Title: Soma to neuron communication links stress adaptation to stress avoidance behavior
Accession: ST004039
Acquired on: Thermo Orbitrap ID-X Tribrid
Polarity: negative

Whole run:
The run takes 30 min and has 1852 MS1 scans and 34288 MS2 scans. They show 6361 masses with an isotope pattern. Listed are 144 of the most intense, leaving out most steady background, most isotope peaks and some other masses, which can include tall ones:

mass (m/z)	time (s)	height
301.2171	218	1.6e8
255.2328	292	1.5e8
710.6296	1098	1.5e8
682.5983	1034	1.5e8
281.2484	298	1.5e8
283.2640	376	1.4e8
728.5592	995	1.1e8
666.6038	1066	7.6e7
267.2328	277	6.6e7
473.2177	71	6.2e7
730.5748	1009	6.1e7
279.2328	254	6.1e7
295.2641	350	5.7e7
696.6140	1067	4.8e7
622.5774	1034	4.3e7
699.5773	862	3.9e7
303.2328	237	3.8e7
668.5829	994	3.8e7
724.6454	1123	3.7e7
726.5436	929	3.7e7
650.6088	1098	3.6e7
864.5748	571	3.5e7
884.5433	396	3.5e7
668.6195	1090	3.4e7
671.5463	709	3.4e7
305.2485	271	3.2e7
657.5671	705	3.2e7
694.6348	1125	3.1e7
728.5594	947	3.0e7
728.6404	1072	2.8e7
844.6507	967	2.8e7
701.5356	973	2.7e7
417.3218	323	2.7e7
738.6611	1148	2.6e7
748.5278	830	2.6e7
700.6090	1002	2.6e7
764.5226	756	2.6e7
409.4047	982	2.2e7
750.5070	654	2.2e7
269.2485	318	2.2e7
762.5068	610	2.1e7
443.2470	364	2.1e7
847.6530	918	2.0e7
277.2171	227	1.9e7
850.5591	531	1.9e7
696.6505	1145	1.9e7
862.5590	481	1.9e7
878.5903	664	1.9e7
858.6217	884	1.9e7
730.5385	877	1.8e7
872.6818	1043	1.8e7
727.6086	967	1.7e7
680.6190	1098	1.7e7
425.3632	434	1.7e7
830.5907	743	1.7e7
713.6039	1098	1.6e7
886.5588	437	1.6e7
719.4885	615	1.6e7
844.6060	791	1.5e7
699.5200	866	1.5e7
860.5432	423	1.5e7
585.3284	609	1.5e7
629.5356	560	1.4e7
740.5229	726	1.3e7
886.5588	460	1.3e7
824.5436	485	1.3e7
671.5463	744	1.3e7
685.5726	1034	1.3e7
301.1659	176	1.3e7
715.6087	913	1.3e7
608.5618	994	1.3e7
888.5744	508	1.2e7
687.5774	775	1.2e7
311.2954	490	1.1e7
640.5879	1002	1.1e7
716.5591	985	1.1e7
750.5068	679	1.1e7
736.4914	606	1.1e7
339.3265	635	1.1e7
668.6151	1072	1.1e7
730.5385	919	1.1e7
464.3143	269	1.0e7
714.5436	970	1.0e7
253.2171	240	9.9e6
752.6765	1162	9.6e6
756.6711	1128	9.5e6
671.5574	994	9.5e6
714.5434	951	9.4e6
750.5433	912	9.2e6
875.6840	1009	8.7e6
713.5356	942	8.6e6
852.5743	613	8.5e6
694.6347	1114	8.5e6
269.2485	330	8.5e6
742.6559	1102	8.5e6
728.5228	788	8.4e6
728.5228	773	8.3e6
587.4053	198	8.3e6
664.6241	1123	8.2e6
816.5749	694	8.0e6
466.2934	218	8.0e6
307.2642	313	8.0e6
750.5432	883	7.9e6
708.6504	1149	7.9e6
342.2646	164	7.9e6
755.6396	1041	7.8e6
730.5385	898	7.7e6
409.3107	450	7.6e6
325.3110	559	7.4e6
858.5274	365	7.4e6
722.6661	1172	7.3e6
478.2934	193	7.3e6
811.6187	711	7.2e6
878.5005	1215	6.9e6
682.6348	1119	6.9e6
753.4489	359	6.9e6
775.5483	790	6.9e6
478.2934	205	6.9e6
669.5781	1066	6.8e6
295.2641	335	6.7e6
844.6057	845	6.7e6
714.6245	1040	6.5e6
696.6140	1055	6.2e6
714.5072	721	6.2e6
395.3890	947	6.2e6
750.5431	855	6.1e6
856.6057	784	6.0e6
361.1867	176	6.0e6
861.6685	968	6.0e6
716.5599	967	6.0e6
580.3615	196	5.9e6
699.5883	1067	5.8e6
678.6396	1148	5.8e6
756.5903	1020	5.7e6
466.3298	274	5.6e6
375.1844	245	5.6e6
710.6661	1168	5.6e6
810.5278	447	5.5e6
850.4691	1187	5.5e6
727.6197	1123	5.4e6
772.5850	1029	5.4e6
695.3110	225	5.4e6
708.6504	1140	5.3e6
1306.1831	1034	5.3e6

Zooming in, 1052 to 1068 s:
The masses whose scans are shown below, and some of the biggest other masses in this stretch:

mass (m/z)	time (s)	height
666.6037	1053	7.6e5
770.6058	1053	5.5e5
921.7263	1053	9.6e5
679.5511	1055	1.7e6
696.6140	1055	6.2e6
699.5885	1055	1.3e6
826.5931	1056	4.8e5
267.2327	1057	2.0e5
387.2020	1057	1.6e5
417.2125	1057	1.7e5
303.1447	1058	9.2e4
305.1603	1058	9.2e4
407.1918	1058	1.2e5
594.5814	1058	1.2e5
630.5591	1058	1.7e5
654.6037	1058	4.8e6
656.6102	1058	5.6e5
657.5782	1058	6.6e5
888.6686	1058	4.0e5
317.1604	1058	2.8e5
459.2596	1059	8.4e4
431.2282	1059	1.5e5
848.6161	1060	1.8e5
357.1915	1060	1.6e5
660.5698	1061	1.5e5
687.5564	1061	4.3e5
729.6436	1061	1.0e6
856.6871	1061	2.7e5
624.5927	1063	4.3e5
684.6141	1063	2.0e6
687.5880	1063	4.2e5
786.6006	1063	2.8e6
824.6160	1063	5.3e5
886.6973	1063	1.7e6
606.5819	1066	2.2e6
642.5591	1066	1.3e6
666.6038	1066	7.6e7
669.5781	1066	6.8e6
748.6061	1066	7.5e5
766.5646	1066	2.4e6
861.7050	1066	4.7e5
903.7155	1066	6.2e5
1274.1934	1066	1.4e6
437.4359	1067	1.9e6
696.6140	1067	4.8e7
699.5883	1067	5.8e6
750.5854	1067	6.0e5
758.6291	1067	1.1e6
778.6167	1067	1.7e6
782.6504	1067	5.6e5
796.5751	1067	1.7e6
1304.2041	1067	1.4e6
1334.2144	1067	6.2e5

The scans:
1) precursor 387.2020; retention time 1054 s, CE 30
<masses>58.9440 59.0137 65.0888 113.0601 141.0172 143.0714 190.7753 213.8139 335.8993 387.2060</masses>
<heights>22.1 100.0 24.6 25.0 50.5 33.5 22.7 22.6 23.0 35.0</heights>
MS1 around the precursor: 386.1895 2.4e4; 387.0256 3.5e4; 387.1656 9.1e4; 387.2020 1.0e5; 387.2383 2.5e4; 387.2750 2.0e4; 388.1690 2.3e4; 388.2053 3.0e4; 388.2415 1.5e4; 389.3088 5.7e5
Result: Ion formula probably C19H31O8-. A better scan would help confirm this. The spectrum may be mixed.

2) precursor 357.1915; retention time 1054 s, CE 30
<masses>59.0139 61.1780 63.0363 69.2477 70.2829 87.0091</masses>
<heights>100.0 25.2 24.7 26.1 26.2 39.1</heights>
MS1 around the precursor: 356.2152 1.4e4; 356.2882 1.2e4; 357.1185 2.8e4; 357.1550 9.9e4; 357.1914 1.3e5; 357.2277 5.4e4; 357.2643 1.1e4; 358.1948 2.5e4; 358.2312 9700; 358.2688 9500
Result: The ion is C18H29O7-. The spectrum may be mixed.
Annotated peaks: 59.0139 = C2H3O2-; 87.0091 = C3H3O3-

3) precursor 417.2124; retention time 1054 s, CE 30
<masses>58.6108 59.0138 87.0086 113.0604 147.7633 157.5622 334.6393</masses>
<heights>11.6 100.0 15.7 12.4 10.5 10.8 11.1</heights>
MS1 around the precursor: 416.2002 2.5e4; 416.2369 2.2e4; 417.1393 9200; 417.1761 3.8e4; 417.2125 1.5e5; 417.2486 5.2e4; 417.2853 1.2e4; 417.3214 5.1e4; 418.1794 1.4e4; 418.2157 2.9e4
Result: The ion is C20H33O9-. The spectrum may be mixed.
Annotated peaks: 59.0138 = C2H3O2-; 87.0086 = C3H3O3-; 113.0604 = C6H9O2-

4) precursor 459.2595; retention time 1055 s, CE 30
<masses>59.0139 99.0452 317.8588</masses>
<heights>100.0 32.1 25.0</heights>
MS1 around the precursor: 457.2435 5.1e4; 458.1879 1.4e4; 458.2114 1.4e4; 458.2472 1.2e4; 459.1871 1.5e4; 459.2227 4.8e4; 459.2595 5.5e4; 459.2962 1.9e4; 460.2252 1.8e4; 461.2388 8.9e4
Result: Ion formula probably C23H39O9-. The spectrum may be mixed.
Annotated peaks: 59.0139 = C2H3O2-; 99.0452 = C5H7O2-

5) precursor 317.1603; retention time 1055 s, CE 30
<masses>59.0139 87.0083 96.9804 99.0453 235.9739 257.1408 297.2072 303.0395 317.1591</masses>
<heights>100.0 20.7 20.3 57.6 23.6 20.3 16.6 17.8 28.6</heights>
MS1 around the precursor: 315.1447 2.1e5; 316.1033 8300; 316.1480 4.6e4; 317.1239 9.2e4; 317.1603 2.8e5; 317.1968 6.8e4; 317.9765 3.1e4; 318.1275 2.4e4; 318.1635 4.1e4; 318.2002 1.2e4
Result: The ion is C15H25O7-. A better scan would help confirm this.
Annotated peaks: 59.0139 = C2H3O2-; 87.0083 = C3H3O3-; 99.0453 = C5H7O2-; 317.1591 = C15H25O7- (precursor)

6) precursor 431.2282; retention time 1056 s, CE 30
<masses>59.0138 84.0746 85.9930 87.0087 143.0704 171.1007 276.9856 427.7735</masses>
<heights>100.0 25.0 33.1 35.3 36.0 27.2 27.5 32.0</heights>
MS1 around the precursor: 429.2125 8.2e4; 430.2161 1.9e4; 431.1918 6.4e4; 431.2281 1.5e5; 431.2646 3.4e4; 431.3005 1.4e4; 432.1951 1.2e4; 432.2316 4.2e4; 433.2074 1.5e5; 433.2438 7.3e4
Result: Ion formula probably C21H35O9-. A better scan would help confirm this.
Annotated peaks: 59.0138 = C2H3O2-; 87.0087 = C3H3O3-; 143.0704 = C7H11O3-

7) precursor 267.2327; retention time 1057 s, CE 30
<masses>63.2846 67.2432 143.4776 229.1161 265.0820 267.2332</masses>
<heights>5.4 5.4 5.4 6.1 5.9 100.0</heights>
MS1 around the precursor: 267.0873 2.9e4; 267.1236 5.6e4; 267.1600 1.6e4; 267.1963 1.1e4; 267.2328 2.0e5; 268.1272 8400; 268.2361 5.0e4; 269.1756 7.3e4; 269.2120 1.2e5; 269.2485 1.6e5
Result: Ion formula probably C17H31O2-. A better scan would help confirm this.

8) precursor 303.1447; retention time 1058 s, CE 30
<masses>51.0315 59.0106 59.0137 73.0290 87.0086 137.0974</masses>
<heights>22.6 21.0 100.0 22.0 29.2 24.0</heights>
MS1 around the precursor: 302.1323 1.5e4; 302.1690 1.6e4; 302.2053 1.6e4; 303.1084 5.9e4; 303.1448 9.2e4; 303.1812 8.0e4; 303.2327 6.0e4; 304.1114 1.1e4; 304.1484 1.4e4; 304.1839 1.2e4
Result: The ion is C14H23O7-. A better scan would help confirm this. The spectrum may be mixed.
Annotated peaks: 59.0137 = C2H3O2-; 73.0290 = C3H5O2-; 87.0086 = C3H3O3-; 137.0974 = C9H13O-

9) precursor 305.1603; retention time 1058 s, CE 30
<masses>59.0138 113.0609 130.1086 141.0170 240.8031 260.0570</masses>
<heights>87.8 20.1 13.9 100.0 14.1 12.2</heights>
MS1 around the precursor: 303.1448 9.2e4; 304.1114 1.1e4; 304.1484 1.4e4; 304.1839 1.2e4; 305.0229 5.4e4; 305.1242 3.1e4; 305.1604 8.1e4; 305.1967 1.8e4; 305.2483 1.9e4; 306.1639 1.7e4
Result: Ion formula probably C14H25O7-. A better scan would help confirm this. Much of the strong signal is not assigned to this ion. The spectrum may be mixed.

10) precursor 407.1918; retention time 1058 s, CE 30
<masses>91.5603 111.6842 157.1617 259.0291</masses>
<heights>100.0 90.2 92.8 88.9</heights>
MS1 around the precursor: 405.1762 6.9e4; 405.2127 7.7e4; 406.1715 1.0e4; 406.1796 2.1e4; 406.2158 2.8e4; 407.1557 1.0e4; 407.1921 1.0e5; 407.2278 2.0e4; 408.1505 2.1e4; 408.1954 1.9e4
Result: Ion formula probably C18H31O10-. A better scan would help confirm this. Much of the strong signal is not assigned to this ion.

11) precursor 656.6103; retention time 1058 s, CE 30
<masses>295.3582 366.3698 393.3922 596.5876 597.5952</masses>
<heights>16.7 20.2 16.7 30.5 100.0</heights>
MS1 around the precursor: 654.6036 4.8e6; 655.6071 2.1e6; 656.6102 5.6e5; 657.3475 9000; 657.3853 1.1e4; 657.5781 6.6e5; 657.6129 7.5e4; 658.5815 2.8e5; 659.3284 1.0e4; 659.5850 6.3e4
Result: Ion formula probably C40H80NO5-. What was isolated is the M+2 isotope of that ion.

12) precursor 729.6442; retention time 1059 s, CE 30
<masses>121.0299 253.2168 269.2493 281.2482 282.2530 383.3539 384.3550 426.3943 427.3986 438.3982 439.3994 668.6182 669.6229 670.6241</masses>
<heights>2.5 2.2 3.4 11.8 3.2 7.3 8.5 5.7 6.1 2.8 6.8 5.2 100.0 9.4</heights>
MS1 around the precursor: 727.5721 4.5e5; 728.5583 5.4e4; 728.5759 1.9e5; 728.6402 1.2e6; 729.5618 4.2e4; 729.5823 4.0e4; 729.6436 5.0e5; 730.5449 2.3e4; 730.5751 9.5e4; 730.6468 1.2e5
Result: The ion is C43H86NO7-. What was isolated is the M+1 isotope of that ion.

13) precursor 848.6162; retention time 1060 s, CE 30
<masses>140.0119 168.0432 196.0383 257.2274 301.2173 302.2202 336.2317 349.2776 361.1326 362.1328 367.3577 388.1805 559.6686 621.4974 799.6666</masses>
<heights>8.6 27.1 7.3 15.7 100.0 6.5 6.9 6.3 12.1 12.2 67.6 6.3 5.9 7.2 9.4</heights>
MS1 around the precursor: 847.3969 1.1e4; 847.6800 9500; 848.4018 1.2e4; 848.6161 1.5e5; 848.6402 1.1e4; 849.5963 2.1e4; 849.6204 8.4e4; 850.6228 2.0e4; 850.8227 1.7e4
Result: phosphatidylethanolamine; PE 20:5_24:0; C49H88NO8P; [M-H]-. Chain lengths come from the fragments; sn-positions and double-bond positions are open.
Annotated peaks: 140.0119 = C2H7NO4P-; 168.0432 = C4H11NO4P-; 196.0383 = C5H11NO5P-; 257.2274 = C19H29-; 301.2173 = C20H29O2-; 336.2317 = C16H35NO4P-; 367.3577 = C24H47O2-

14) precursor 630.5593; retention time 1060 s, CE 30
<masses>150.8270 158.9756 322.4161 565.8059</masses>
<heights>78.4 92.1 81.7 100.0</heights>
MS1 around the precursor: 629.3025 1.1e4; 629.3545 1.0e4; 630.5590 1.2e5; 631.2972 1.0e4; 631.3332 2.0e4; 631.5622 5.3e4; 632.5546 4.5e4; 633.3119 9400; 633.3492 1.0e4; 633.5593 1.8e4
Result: The ion is C38H77ClNO3-. This ion alone may not settle the call. Much of the strong signal is not assigned to this ion.

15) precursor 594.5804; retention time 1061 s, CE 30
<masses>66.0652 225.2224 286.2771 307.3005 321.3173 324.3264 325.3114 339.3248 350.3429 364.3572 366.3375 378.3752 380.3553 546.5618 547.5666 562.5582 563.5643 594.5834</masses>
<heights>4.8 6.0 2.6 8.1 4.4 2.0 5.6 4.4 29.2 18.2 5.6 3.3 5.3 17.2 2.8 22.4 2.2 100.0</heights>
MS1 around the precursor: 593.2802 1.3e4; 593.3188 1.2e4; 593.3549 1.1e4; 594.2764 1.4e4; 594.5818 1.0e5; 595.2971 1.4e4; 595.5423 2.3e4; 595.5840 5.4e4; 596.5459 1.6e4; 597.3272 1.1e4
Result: Elutes with scan 14, and the two masses fit one molecule, C38H77NO3, as [M+Cl]- there and [M-H]- here. So this ion is probably C38H76NO3-.
Annotated peaks: 225.2224 = C15H29O-; 307.3005 = C21H39O-; 324.3264 = C21H42NO-; 325.3114 = C21H41O2-; 350.3429 = C23H44NO-; 366.3375 = C23H44NO2-; 546.5618 = C37H72NO- (loss of CH4O2); 562.5582 = C37H72NO2- (loss of CH4O); 594.5834 = C38H76NO3- (precursor)

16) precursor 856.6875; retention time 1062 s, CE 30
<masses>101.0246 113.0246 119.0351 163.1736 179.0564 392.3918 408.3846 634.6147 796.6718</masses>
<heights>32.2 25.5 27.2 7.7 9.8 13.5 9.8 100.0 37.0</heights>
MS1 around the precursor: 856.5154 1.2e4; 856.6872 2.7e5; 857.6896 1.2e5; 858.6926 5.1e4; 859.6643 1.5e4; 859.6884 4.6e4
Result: Likely formula C47H91NO8 ([M+CH3COO]-, ion C49H94NO10-). Class: Sphingolipids.
Annotated peaks: 101.0246 = C4H5O3-; 113.0246 = C5H5O3-; 119.0351 = C4H7O4-; 179.0564 = C6H11O6-; 408.3846 = C26H50NO2-; 634.6147 = C41H80NO3-

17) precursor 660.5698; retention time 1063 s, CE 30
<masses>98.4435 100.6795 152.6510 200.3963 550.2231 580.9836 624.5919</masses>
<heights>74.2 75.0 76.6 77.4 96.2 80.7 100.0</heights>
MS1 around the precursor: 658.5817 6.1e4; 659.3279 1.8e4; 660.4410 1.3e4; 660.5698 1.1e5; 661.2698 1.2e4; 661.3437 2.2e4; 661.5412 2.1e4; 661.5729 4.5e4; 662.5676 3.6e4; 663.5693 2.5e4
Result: The ion is C39H79ClNO4-. This ion alone may not settle the call. Much of the strong signal is not assigned to this ion.

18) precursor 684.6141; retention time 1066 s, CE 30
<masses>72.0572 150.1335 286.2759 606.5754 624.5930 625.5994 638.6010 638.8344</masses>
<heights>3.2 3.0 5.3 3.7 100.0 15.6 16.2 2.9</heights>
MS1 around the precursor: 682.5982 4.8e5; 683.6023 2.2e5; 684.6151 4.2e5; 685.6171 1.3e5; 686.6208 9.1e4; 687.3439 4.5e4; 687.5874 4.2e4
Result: A weak lead: Cer 39:0;O3, C39H79NO4, [M+CH3COO]-.
Annotated peaks: 286.2759 = C17H36NO2-; 624.5930 = C39H78NO4- (loss of C2H4O2)

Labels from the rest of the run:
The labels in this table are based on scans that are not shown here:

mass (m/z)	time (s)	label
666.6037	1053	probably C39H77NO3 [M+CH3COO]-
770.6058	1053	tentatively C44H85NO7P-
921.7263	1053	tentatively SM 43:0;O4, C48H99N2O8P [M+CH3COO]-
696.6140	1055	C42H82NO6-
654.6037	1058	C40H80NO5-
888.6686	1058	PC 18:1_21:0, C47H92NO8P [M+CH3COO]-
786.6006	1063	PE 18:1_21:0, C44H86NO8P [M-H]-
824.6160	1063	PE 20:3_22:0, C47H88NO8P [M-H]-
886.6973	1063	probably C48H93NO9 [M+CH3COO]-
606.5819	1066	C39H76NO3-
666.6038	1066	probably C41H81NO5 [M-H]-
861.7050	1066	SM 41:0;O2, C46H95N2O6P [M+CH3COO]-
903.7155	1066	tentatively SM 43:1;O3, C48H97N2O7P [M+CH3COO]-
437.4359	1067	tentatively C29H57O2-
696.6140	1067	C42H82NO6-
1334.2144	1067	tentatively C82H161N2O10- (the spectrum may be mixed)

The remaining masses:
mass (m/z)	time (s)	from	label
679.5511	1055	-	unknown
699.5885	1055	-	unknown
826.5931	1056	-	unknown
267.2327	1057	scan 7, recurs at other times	tentatively C17H31O2- (perhaps background, or a peak's tail)
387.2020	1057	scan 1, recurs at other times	tentatively C19H31O8- (the spectrum may be mixed) (perhaps background, or a peak's tail)
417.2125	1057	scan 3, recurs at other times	C20H33O9- (the spectrum may be mixed) (perhaps background, or a peak's tail)
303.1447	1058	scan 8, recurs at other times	probably C14H23O7- (the spectrum may be mixed) (perhaps background, or a peak's tail)
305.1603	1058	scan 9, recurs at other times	tentatively C14H25O7- (the spectrum may be mixed) (perhaps background, or a peak's tail)
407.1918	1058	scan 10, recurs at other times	tentatively C18H31O10- (the spectrum may be mixed) (perhaps background, or a peak's tail)
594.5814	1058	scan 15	probably C38H77NO3 [M-H]-
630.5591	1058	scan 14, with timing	probably [M+Cl]- of the molecule that gives 594.5814 (C38H77NO3)
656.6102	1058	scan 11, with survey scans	probably an isotope peak of 654.6037
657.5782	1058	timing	probably [M+NO3]- of the molecule that gives 594.5814 (C38H77NO3)
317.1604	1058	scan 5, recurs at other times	probably C15H25O7- (perhaps background, or a peak's tail)
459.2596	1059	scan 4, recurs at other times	tentatively C23H39O9- (the spectrum may be mixed) (perhaps background, or a peak's tail)
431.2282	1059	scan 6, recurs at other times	tentatively C21H35O9- (perhaps background, or a peak's tail)
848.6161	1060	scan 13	PE 20:5_24:0, C49H88NO8P [M-H]-
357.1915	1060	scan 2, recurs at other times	C18H29O7- (the spectrum may be mixed) (perhaps background, or a peak's tail)
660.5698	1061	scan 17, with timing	probably [M+Cl]- of the molecule that gives 684.6141 (tentatively Cer 39:0;O3)
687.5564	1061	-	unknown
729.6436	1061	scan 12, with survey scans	probably an isotope peak of 728.6403
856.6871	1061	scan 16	probably C47H91NO8 [M+CH3COO]-
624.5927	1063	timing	probably [M-H]- of the molecule that gives 684.6141 (tentatively Cer 39:0;O3)
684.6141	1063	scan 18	tentatively Cer 39:0;O3, C39H79NO4 [M+CH3COO]-
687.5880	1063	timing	probably [M+NO3]- of the molecule that gives 684.6141 (tentatively Cer 39:0;O3)
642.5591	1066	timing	probably [M+Cl]- of the molecule that gives 606.5819 (C39H77NO3)
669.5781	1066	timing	probably [M+NO3]- of the molecule that gives 606.5819 (C39H77NO3)
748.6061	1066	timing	probably [M-H+CH3COONa]- of the molecule that gives 666.6038 (C41H81NO5)
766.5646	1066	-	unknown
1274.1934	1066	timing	probably [2M-H]- of the molecule that gives 696.6140 (C40H79NO4)
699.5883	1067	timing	probably [M+NO3]- of the molecule that gives 696.6140 (C40H79NO4)
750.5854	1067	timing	probably [M+CF3COO]- of the molecule that gives 696.6140 (C40H79NO4)
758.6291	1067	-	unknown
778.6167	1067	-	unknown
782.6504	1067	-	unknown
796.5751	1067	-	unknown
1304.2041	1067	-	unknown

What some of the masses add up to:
- At 1058 s, 3 masses probably come from one molecule, C38H77NO3: 594.5814 [M-H]-, 630.5591 [M+Cl]- and 657.5782 [M+NO3]-.
- At 1063 s, 4 masses probably come from one molecule, tentatively Cer 39:0;O3 (C39H79NO4): 684.6141 [M+CH3COO]-, 624.5927 [M-H]-, 660.5698 [M+Cl]- and 687.5880 [M+NO3]-.
- At 1066 s, 2 masses probably come from one molecule, C41H81NO5: 666.6038 [M-H]- and 748.6061 [M-H+CH3COONa]-.
- At 1066 s, 3 masses probably come from one molecule, C39H77NO3: 606.5819 [M-H]-, 642.5591 [M+Cl]- and 669.5781 [M+NO3]-.
- At 1067 s, 4 masses probably come from one molecule, C40H79NO4: 696.6140 [M+CH3COO]-, 699.5883 [M+NO3]-, 750.5854 [M+CF3COO]- and 1274.1934 [2M-H]-.